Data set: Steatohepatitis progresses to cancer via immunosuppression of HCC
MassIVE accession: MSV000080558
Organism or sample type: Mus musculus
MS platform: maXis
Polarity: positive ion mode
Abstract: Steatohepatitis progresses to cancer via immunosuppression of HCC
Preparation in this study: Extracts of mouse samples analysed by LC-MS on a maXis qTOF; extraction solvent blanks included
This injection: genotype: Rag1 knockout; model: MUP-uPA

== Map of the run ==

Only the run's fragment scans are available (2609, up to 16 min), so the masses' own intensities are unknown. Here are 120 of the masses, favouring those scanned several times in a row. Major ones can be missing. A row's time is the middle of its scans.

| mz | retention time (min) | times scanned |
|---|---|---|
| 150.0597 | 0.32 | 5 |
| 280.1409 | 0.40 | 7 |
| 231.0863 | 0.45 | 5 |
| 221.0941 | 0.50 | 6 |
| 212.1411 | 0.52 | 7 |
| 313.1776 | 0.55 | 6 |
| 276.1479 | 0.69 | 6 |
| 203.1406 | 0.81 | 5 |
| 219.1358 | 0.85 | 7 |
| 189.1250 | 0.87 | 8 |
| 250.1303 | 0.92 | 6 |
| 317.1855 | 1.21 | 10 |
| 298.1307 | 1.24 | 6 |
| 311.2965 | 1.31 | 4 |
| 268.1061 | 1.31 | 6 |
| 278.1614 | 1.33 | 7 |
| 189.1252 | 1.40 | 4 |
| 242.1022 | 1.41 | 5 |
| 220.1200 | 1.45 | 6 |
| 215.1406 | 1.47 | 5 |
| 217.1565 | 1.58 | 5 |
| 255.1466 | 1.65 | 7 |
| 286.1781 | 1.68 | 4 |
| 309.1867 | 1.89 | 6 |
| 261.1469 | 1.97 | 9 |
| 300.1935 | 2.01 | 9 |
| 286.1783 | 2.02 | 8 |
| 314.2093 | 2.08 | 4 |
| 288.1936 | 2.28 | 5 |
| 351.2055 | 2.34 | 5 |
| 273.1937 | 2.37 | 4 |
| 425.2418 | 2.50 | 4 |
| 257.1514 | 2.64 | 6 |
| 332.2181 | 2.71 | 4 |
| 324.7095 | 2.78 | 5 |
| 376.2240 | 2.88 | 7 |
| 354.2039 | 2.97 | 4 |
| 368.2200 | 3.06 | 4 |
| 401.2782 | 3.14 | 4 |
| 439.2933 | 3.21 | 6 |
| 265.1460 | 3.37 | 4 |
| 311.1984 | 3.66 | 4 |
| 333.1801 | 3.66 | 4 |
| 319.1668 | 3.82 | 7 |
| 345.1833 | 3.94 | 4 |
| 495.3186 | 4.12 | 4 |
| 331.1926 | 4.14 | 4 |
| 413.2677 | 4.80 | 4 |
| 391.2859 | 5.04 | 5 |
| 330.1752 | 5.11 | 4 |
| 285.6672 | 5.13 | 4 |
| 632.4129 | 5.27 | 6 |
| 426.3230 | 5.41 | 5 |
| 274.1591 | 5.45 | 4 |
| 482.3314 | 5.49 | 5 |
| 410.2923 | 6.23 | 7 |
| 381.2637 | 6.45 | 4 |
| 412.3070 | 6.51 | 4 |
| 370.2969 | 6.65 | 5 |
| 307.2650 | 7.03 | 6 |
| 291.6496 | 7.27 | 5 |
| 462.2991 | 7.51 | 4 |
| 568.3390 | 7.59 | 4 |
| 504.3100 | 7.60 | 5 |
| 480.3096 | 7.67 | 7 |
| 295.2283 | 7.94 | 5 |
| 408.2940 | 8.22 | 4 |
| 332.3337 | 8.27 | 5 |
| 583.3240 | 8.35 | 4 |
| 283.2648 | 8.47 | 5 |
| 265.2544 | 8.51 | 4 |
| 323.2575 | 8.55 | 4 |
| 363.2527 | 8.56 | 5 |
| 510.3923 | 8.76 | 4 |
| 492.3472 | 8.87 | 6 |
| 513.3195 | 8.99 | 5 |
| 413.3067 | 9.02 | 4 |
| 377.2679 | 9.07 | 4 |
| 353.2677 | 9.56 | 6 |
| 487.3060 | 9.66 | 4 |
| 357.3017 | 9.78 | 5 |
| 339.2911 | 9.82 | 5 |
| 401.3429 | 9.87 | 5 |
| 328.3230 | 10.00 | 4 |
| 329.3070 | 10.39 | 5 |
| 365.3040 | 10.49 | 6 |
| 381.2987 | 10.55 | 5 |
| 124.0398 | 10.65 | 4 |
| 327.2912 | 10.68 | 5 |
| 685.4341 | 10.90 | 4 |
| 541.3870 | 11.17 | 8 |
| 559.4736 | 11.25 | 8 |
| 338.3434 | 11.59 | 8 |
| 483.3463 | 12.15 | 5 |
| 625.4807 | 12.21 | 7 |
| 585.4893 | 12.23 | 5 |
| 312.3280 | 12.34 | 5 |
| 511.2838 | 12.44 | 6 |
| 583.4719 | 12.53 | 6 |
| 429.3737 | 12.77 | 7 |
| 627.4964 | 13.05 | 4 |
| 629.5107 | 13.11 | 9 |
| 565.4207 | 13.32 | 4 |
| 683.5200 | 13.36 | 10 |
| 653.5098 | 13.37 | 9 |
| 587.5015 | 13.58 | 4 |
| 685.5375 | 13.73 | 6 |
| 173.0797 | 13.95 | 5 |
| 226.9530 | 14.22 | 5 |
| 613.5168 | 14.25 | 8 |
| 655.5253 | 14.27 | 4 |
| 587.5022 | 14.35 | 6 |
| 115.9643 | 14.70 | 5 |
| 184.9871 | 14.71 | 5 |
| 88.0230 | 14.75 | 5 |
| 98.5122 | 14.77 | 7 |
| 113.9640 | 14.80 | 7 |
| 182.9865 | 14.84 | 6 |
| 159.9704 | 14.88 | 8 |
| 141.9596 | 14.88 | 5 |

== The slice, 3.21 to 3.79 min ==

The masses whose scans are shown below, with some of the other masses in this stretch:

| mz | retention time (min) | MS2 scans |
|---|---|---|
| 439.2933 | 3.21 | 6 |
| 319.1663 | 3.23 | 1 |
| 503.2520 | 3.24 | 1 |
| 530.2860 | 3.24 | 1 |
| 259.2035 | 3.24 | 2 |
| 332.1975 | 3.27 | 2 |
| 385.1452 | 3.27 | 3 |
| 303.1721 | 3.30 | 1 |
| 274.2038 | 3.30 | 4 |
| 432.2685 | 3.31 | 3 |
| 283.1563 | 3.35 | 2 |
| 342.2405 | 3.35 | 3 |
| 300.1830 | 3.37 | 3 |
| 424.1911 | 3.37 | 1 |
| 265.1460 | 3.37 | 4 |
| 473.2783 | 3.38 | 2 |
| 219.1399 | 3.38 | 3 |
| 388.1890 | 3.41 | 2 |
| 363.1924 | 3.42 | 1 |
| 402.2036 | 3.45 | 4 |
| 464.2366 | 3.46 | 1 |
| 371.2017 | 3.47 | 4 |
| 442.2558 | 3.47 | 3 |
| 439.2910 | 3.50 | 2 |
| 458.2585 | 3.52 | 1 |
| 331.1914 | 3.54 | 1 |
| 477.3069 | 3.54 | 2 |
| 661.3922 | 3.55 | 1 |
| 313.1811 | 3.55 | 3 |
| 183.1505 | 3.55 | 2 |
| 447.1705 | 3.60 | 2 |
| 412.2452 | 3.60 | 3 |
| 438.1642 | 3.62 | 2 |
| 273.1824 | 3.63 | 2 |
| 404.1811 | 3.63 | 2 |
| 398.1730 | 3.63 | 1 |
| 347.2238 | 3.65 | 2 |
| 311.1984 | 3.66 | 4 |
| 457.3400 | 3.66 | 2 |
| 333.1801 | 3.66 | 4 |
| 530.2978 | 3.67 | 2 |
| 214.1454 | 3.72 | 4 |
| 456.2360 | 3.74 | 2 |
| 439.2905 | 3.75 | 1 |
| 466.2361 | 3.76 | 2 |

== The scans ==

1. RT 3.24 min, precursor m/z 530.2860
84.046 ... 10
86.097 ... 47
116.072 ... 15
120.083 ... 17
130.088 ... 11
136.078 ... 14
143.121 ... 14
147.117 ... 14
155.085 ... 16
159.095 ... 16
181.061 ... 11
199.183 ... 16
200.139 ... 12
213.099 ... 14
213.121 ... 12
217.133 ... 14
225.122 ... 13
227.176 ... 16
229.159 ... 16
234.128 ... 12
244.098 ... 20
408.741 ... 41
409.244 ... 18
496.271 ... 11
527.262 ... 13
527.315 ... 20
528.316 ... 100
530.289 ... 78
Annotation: By mass alone: 116.072 C5H10NO2+, 86.097 C5H12N+, 84.046 C4H6NO+. Often a marker: 86.097 (leucine or isoleucine immonium); isomers are possible.

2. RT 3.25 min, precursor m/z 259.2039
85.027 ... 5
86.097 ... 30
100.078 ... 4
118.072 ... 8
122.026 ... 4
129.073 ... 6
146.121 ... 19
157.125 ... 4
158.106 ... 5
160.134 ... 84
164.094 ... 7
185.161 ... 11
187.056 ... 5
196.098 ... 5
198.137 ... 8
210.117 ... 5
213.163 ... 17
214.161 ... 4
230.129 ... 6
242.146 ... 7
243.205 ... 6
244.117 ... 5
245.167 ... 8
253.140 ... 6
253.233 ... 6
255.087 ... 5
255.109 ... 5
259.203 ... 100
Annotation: C13H27N2O3+; most likely C13H26N2O3 as [M+H]+. No structure assigned. Confidence 0.81. Class: Carboxylic acids and derivatives. A better scan would help confirm this.
Peak formulas, by exact mass: 86.097 = C5H12N+ (C8H15NO3 lost); 157.125 = C9H17O2+ (C4H10N2O lost); 160.134 = C8H18NO2+ (C5H9NO lost); 213.163 = C11H21N2O2+ (C2H6O lost); 259.203 = C13H27N2O3+ (precursor)

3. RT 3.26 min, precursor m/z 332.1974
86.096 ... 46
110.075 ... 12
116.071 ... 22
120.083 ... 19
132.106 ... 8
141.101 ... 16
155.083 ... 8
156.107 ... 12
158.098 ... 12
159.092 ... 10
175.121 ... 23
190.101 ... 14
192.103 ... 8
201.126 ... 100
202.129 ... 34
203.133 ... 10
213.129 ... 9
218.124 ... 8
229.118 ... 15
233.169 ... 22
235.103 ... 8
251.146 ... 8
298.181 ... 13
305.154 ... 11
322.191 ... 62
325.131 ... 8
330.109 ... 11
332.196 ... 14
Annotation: By mass alone: 116.071 C5H10NO2+, 86.096 C5H12N+. Often a marker: 86.096 (leucine or isoleucine immonium); isomers are possible.

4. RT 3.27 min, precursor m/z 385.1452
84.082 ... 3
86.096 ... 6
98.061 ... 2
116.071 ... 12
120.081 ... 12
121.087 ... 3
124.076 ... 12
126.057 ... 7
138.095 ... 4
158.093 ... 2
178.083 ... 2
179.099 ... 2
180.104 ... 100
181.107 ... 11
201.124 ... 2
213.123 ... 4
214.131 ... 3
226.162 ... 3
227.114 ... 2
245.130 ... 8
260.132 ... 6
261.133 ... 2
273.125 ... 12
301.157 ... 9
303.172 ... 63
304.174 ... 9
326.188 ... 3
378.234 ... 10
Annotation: Ion formula probably C17H25N2O6S+. A better scan would help confirm this. Confidence 0.69.
Peak formulas, by exact mass: 86.096 = C5H12N+; 116.071 = C5H10NO2+; 120.081 = C8H10N+; 124.076 = C7H10NO+; 126.057 = C6H8NO2+; 180.104 = C10H14NO2+; 245.130 = C14H17N2O2+ (C3H8O4S lost); 303.172 = C17H23N2O3+ (H2O3S lost)

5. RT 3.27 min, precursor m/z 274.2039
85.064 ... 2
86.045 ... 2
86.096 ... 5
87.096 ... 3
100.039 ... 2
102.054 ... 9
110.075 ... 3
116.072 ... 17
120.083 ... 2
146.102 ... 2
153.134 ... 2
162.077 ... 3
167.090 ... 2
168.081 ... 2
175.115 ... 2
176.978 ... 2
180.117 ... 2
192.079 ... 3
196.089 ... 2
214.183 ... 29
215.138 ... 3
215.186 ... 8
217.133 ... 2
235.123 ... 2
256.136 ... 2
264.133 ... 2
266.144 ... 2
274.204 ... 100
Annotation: C14H28NO4+; most likely C14H27NO4 as [M+H]+. No structure assigned. A better scan would help confirm this. Confidence 0.81.
Structure candidates for C14H27NO4 [M+H]+, most likely first: 0.25 3-[2-carboxyethyl(2-ethylhexyl)amino]propanoic acid, CCCCC(CC)CN(CCC(=O)O)CCC(=O)O; 0.12 3-[2-carboxyethyl(octyl)amino]propanoic acid, CCCCCCCCN(CCC(=O)O)CCC(=O)O; 0.63 not listed
Peak formulas, by exact mass: 85.064 = C5H9O+ (C9H19NO3 lost); 86.096 = C5H12N+ (C9H16O4 lost); 100.039 = C4H6NO2+ (C10H22O2 lost); 102.054 = C4H8NO2+ (C10H20O2 lost); 116.072 = C5H10NO2+ (C9H18O2 lost); 120.083 = C8H10N+; 162.077 = C6H12NO4+ (C8H16 lost); 214.183 = C12H24NO2+ (C2H4O2 lost); 274.204 = C14H28NO4+ (precursor)

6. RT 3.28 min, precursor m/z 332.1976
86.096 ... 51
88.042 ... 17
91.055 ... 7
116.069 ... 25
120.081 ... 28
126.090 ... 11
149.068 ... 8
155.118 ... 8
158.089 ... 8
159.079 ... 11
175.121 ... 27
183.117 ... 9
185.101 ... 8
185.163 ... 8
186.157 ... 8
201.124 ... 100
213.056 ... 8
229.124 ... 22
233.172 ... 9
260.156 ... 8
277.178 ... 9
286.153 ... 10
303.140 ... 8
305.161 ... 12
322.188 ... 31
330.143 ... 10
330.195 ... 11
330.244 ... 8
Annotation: By mass alone: 116.069 C5H10NO2+, 88.042 C3H6NO2+, 86.096 C5H12N+. Often a marker: 86.096 (leucine or isoleucine immonium); isomers are possible.

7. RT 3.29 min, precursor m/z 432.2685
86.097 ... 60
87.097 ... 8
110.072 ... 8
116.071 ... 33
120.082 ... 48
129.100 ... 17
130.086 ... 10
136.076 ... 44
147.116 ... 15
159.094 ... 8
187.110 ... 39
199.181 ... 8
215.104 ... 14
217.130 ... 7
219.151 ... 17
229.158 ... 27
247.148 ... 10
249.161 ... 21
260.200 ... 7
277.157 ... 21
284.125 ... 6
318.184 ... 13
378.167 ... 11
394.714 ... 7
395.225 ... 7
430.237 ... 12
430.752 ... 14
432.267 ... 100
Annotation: By mass alone: 116.071 C5H10NO2+, 86.097 C5H12N+. Often a marker: 86.097 (leucine or isoleucine immonium); isomers are possible.

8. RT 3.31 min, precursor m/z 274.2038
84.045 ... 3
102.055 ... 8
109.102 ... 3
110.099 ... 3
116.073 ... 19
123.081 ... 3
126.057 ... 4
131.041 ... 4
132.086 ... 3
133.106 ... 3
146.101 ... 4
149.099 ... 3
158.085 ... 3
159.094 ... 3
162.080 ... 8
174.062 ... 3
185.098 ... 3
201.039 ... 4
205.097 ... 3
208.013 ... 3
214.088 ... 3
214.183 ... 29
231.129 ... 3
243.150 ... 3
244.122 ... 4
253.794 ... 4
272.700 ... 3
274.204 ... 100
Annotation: C14H28NO4+; most likely C14H27NO4 as [M+H]+. No structure assigned. A better scan would help confirm this. Confidence 0.81.
Structure candidates for C14H27NO4 [M+H]+, most likely first: 0.25 3-[2-carboxyethyl(2-ethylhexyl)amino]propanoic acid, CCCCC(CC)CN(CCC(=O)O)CCC(=O)O; 0.12 3-[2-carboxyethyl(octyl)amino]propanoic acid, CCCCCCCCN(CCC(=O)O)CCC(=O)O; 0.63 not listed
Peak formulas, by exact mass: 84.045 = C4H6NO+ (C10H22O3 lost); 102.055 = C4H8NO2+ (C10H20O2 lost); 109.102 = C8H13+ (C6H15NO4 lost); 110.099 = C7H12N+ (C7H16O4 lost); 116.073 = C5H10NO2+ (C9H18O2 lost); 123.081 = C8H11O+; 126.057 = C6H8NO2+; 214.183 = C12H24NO2+ (C2H4O2 lost); 274.204 = C14H28NO4+ (precursor)

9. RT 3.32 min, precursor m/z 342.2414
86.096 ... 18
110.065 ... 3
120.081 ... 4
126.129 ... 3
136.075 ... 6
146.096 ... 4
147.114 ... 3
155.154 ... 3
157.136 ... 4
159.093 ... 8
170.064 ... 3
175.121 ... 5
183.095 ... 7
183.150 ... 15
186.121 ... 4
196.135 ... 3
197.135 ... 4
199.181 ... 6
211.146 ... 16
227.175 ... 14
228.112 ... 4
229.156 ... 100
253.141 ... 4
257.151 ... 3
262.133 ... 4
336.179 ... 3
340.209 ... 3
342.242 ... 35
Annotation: [M+H]+ of C17H31N3O4; probably diprotin A, CCC(C)C(N)C(=O)N1CCCC1C(=O)NC(C(=O)O)C(C)CC or a near isomer. Confidence 0.87. Class: Carboxylic acids and derivatives.
Structure candidates for C17H31N3O4 [M+H]+, most likely first: 0.30 diprotin A, CCC(C)C(N)C(=O)N1CCCC1C(=O)NC(C(=O)O)C(C)CC; 0.06 Leu-Pro-Ile, CCC(C)C(NC(=O)C1CCCN1C(=O)C(N)CC(C)C)C(=O)O; 0.04 Ile-Pro-Leu, CCC(C)C(N)C(=O)N1CCCC1C(=O)NC(CC(C)C)C(=O)O; 0.03 Leu-Pro-Leu, CC(C)CC(N)C(=O)N1CCCC1C(=O)NC(CC(C)C)C(=O)O; 0.57 not listed
Peak formulas, by exact mass: 86.096 = C5H12N+; 136.075 = C8H10NO+; 159.093 = C10H11N2+; 183.095 = C12H11N2+; 183.150 = C10H19N2O+ (C7H13NO3 lost); 197.135 = C15H17+; 199.181 = C11H23N2O+ (C6H9NO3 lost); 211.146 = C11H19N2O2+ (C6H13NO2 lost); 227.175 = C12H23N2O2+ (C5H9NO2 lost); 229.156 = C11H21N2O3+ (C6H11NO lost); 342.242 = C17H32N3O4+ (precursor)

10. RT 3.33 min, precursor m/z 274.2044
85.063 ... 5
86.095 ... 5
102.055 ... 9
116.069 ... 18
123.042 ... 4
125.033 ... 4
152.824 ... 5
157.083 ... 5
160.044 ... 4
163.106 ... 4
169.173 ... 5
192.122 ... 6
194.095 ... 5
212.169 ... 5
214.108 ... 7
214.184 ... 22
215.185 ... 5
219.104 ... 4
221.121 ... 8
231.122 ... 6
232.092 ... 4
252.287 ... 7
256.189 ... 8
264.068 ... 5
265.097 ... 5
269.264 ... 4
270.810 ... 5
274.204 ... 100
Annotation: Ion formula probably C14H28NO4+. A better scan would help confirm this.

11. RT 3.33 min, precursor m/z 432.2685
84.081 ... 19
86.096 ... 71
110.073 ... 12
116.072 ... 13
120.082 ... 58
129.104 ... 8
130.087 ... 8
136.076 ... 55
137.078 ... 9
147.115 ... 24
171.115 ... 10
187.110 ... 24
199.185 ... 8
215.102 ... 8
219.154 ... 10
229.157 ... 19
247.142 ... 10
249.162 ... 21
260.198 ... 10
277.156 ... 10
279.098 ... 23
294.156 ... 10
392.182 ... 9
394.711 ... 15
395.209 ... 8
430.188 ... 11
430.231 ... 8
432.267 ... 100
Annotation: By mass alone: 116.072 C5H10NO2+, 86.096 C5H12N+, 84.081 C5H10N+. Often a marker: 86.096 (leucine or isoleucine immonium), 84.081 (lysine or pipecolate immonium); isomers are possible.

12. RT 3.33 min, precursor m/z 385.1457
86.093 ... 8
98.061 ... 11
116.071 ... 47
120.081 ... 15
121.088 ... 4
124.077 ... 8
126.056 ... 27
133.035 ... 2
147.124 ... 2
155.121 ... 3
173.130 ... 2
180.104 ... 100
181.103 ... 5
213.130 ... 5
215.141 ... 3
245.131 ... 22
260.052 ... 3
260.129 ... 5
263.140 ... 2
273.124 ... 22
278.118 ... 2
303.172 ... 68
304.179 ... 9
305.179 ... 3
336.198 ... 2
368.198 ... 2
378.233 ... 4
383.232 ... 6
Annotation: Ion formula probably C17H25N2O6S+. A better scan would help confirm this. Confidence 0.71.
Peak formulas, by exact mass: 98.061 = C5H8NO+; 116.071 = C5H10NO2+; 120.081 = C8H10N+; 121.088 = C5H13O3+; 124.077 = C7H10NO+; 126.056 = C6H8NO2+; 180.104 = C10H14NO2+; 260.129 = C15H18NO3+ (C2H7NO3S lost); 273.124 = C15H17N2O3+; 303.172 = C17H23N2O3+ (H2O3S lost)

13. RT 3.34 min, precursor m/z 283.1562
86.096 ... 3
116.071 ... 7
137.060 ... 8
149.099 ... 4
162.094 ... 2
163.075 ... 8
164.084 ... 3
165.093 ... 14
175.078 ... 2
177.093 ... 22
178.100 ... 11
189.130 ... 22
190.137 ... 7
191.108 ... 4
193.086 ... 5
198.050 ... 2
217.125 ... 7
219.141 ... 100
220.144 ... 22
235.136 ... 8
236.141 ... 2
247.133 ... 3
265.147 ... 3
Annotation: C15H23O5+; most likely C15H22O5 as [M+H]+. No structure assigned. Confidence 0.96.
Peak formulas, by exact mass: 137.060 = C8H9O2+ (C7H14O3 lost); 163.075 = C10H11O2+ (C5H12O3 lost); 165.093 = C10H13O2+ (C5H10O3 lost); 177.093 = C11H13O2+ (C4H10O3 lost); 189.130 = C13H17O+ (C2H6O4 lost); 191.108 = C12H15O2+ (C3H8O3 lost); 193.086 = C11H13O3+ (C4H10O2 lost); 217.125 = C14H17O2+; 219.141 = C14H19O2+ (CH2O2 + H2O lost); 235.136 = C14H19O3+ (CH4O2 lost)

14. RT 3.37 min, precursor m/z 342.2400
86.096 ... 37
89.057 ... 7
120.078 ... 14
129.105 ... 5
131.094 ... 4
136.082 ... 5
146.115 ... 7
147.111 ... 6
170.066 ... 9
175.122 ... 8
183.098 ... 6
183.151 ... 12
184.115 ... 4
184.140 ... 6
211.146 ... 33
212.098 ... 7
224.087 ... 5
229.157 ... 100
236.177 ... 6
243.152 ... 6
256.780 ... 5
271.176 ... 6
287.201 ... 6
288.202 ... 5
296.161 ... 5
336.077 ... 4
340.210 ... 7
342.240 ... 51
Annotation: C17H32N3O4+; most likely C17H31N3O4 as [M+H]+. No structure assigned. Confidence 0.97. Class: Carboxylic acids and derivatives.
Peak formulas, by exact mass: 86.096 = C5H12N+; 120.078 = C3H10N3O2+; 129.105 = C6H13N2O+; 183.151 = C10H19N2O+ (C7H13NO3 lost); 184.115 = C13H14N+; 211.146 = C11H19N2O2+ (C6H13NO2 lost); 229.157 = C11H21N2O3+ (C6H11NO lost); 236.177 = C13H22N3O+ (C4H10O3 lost); 243.152 = C15H19N2O+; 342.240 = C17H32N3O4+ (precursor)

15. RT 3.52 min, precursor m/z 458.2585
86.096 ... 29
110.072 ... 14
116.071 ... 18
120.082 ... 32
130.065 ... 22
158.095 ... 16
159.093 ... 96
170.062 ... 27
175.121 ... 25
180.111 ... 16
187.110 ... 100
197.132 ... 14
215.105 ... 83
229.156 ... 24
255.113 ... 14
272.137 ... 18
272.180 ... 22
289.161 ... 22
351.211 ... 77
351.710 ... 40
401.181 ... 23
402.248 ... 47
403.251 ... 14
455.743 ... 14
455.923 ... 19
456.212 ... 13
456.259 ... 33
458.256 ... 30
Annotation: By mass alone: 116.071 C5H10NO2+, 86.096 C5H12N+. Often a marker: 86.096 (leucine or isoleucine immonium); isomers are possible.

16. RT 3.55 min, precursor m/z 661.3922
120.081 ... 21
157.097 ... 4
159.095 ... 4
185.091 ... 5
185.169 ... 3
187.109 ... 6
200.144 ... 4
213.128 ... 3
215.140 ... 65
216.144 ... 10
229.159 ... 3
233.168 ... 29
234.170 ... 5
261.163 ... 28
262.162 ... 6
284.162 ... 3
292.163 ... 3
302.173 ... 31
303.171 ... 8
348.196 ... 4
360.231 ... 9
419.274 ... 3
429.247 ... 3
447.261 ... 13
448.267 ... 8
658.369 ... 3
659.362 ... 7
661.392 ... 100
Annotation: C33H53N6O8+; most likely C33H52N6O8 as [M+H]+. No structure assigned. Confidence 0.95. Class: Polypeptides.
Structure candidates for C33H52N6O8 [M+H]+, most likely first: 0.09 CC(C)CC(NC(=O)C(N)Cc1ccccc1)C(=O)NC(C(=O)NC(CO)C(=O)N1CCCC1C(=O)NC(C(=O)O)C(C)C)C(C)C (in silico); 0.05 CCC(C)C(NC(=O)C(N)Cc1ccccc1)C(=O)NC(C(=O)NC(CO)C(=O)N1CCCC1C(=O)NC(C(=O)O)C(C)C)C(C)C (in silico); 0.86 not listed
Peak formulas, by exact mass: 120.081 = C8H10N+; 157.097 = C7H13N2O2+; 187.109 = C8H15N2O3+; 200.144 = C14H18N+; 213.128 = C15H17O+; 215.140 = C10H19N2O3+; 229.159 = C16H21O+; 233.168 = C14H21N2O+; 262.162 = C19H20N+; 284.162 = C13H22N3O4+; 292.163 = C10H22N5O5+; 302.173 = C13H24N3O5+; 661.392 = C33H53N6O8+ (precursor)

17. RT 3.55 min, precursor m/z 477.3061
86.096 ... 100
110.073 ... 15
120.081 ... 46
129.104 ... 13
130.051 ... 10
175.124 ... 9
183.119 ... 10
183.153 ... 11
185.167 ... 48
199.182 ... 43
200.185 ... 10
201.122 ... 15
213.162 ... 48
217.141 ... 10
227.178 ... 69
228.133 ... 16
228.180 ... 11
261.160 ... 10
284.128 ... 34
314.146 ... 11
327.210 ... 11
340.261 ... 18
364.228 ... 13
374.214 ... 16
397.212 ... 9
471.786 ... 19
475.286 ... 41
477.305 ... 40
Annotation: C23H42N4NaO5+; most likely C23H42N4O5 as [M+Na]+. No structure assigned. Confidence 0.91. Class: Polypeptides. This ion alone may not settle the call.
Peak formulas, by exact mass: 86.096 = C5H12N+; 110.073 = C5H8N3+; 129.104 = C6H13N2O+; 130.051 = C5H8NO3+; 175.124 = C11H15N2+; 183.119 = C14H15+; 185.167 = C10H21N2O+; 199.182 = C11H23N2O+; 284.128 = C12H18N3O5+ (C11H24NNa lost); 327.210 = C20H27N2O2+; 477.305 = C23H42N4NaO5+ (precursor)

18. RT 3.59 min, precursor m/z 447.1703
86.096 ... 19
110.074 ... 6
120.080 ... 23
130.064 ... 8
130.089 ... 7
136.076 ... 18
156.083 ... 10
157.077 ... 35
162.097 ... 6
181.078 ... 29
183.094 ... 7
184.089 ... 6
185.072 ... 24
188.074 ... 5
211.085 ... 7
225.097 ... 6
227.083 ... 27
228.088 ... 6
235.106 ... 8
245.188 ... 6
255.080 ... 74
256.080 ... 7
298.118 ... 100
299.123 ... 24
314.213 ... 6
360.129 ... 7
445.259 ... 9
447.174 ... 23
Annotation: By mass alone: 130.089 C6H12NO2+, 86.096 C5H12N+. Often a marker: 86.096 (leucine or isoleucine immonium); isomers are possible. Tentative formulas, best first: C21H27N4O5S+ 0.09.

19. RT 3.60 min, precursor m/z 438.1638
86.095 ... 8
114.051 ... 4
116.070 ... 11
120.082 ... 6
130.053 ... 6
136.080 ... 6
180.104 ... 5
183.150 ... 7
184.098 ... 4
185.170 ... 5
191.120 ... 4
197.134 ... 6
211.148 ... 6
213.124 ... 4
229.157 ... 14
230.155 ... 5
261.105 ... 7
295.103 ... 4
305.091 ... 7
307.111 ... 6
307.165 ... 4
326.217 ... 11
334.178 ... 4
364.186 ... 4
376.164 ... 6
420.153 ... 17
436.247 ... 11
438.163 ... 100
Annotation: Losses from the precursor: H2O to 420.153. By mass alone: 116.070 C5H10NO2+, 86.095 C5H12N+. Often a marker: 86.095 (leucine or isoleucine immonium); isomers are possible. Tentative formulas, best first: C24H22F2N3O3+ 0.27; C21H23F3N3O4+ 0.27; C21H29ClN3O3S+ 0.10.

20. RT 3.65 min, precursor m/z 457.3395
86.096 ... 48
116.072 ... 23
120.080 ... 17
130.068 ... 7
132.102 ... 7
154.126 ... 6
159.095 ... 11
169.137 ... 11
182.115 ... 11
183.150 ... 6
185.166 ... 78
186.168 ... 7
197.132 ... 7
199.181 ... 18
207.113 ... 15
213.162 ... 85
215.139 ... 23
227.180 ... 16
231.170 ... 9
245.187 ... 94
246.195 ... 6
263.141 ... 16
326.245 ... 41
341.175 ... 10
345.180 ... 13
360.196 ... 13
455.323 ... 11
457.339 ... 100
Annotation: C23H45N4O5+; most likely C23H44N4O5 as [M+H]+. No structure assigned. Confidence 0.96.
Peak formulas, by exact mass: 86.096 = C5H12N+; 116.072 = C5H10NO2+; 120.080 = C8H10N+; 132.102 = C6H14NO2+; 182.115 = C5H16N3O4+; 183.150 = C10H19N2O+; 185.166 = C10H21N2O+; 197.132 = C15H17+; 199.181 = C11H23N2O+; 207.113 = C11H15N2O2+; 213.162 = C11H21N2O2+; 215.139 = C10H19N2O3+; 227.180 = C17H23+; 231.170 = C11H23N2O3+; 245.187 = C12H25N2O3+; 326.245 = C17H32N3O3+ (C6H13NO2 lost); 457.339 = C23H45N4O5+ (precursor)

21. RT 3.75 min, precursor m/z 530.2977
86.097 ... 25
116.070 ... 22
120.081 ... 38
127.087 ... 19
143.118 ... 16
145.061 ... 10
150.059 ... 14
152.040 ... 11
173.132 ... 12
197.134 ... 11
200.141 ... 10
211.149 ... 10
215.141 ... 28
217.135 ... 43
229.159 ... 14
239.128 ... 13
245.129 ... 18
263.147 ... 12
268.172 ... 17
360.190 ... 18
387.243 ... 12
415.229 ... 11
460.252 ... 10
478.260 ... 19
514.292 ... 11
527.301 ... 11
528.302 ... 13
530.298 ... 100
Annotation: C27H40N5O6+; most likely C27H39N5O6 as [M+H]+. No structure assigned. A better scan would help confirm this. Confidence 0.70.
Structure candidates for C27H39N5O6 [M+H]+, most likely first: 0.28 CCC(C)C(NC(=O)C1CCCN1C(=O)C(Cc1ccccc1)NC(=O)C1CCCN1C(=O)CN)C(=O)O; 0.09 CC(C)CC(NC(=O)C1CCCN1C(=O)C(Cc1ccccc1)NC(=O)C1CCCN1C(=O)CN)C(=O)O; 0.63 not listed
Peak formulas, by exact mass: 86.097 = C5H12N+; 120.081 = C8H10N+; 127.087 = C6H11N2O+; 143.118 = C7H15N2O+; 145.061 = C5H9N2O3+; 173.132 = C13H17+; 197.134 = C15H17+; 200.141 = C9H18N3O2+; 211.149 = C16H19+; 215.141 = C10H19N2O3+; 217.135 = C13H17N2O+; 245.129 = C14H17N2O2+; 263.147 = C19H19O+; 268.172 = C18H22NO+; 530.298 = C27H40N5O6+ (precursor)

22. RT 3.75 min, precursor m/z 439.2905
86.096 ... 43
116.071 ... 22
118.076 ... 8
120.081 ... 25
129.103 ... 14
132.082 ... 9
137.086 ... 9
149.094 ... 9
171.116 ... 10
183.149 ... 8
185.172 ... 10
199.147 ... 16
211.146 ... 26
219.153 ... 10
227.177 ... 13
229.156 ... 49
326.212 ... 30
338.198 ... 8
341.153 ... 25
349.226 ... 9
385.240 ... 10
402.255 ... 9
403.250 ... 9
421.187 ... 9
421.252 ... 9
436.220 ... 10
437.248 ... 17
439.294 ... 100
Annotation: By mass alone: 116.071 C5H10NO2+, 86.096 C5H12N+. Often a marker: 86.096 (leucine or isoleucine immonium); isomers are possible.

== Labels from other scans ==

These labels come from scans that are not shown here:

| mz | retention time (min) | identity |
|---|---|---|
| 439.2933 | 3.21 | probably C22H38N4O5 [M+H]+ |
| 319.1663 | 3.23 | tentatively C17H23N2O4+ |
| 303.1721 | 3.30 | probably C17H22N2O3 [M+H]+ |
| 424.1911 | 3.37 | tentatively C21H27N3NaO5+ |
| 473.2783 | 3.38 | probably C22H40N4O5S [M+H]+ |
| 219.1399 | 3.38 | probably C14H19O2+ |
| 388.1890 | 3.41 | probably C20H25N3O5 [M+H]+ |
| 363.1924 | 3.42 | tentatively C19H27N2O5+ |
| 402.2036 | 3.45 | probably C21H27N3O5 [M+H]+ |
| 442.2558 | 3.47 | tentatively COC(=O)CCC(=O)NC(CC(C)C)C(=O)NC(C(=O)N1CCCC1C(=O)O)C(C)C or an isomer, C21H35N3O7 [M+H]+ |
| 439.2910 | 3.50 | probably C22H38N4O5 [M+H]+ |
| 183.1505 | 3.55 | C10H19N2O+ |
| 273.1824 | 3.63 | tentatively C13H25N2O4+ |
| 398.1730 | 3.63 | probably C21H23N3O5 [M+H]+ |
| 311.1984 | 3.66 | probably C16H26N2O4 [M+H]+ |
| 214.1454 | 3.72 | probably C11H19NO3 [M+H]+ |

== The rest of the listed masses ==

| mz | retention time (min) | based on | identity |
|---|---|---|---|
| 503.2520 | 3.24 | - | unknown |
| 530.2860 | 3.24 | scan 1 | unknown |
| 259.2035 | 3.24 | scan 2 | probably C13H26N2O3 [M+H]+ |
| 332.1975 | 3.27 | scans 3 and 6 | unknown |
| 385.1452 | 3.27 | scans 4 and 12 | tentatively C17H25N2O6S+ |
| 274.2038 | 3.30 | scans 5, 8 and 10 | probably C14H27NO4 [M+H]+ |
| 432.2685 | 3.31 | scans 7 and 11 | unknown |
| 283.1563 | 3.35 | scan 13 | probably C15H22O5 [M+H]+ |
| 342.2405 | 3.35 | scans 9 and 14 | likely diprotin A or an isomer, C17H31N3O4 [M+H]+ |
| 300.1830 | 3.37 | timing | probably [M+NH4]+ of the molecule that gives 283.1563 (C15H22O5) |
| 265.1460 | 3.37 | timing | probably [M+H-H2O]+ of the molecule that gives 283.1563 (C15H22O5) |
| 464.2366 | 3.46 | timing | probably [M+Na]+ of the molecule that gives 442.2558 (C21H35N3O7) |
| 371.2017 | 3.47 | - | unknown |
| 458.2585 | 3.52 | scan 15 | unknown |
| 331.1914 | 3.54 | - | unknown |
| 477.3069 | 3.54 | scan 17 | probably C23H42N4O5 [M+Na]+ |
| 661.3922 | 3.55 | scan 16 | probably C33H52N6O8 [M+H]+ |
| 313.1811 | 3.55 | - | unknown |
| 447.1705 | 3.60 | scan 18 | unknown |
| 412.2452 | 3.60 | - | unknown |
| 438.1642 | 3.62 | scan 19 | unknown |
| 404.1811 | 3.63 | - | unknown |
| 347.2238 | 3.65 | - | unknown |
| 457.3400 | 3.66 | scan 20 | probably C23H44N4O5 [M+H]+ |
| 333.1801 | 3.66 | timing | probably [M+Na]+ of the molecule that gives 311.1984 (C16H26N2O4) |
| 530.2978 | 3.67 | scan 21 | probably C27H39N5O6 [M+H]+ |
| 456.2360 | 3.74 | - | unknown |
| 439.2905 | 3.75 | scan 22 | unknown |
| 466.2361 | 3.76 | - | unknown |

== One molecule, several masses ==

- At 3.35 min, 3 masses probably come from one molecule, C15H22O5: 283.1563 [M+H]+, 300.1830 [M+NH4]+ and 265.1460 [M+H-H2O]+.
- At 3.47 min, 2 masses probably come from one molecule, tentatively COC(=O)CCC(=O)NC(CC(C)C)C(=O)NC(C(=O)N1CCCC1C(=O)O)C(C)C or an isomer (C21H35N3O7): 442.2558 [M+H]+ and 464.2366 [M+Na]+.
- At 3.66 min, 2 masses probably come from one molecule, C16H26N2O4: 311.1984 [M+H]+ and 333.1801 [M+Na]+.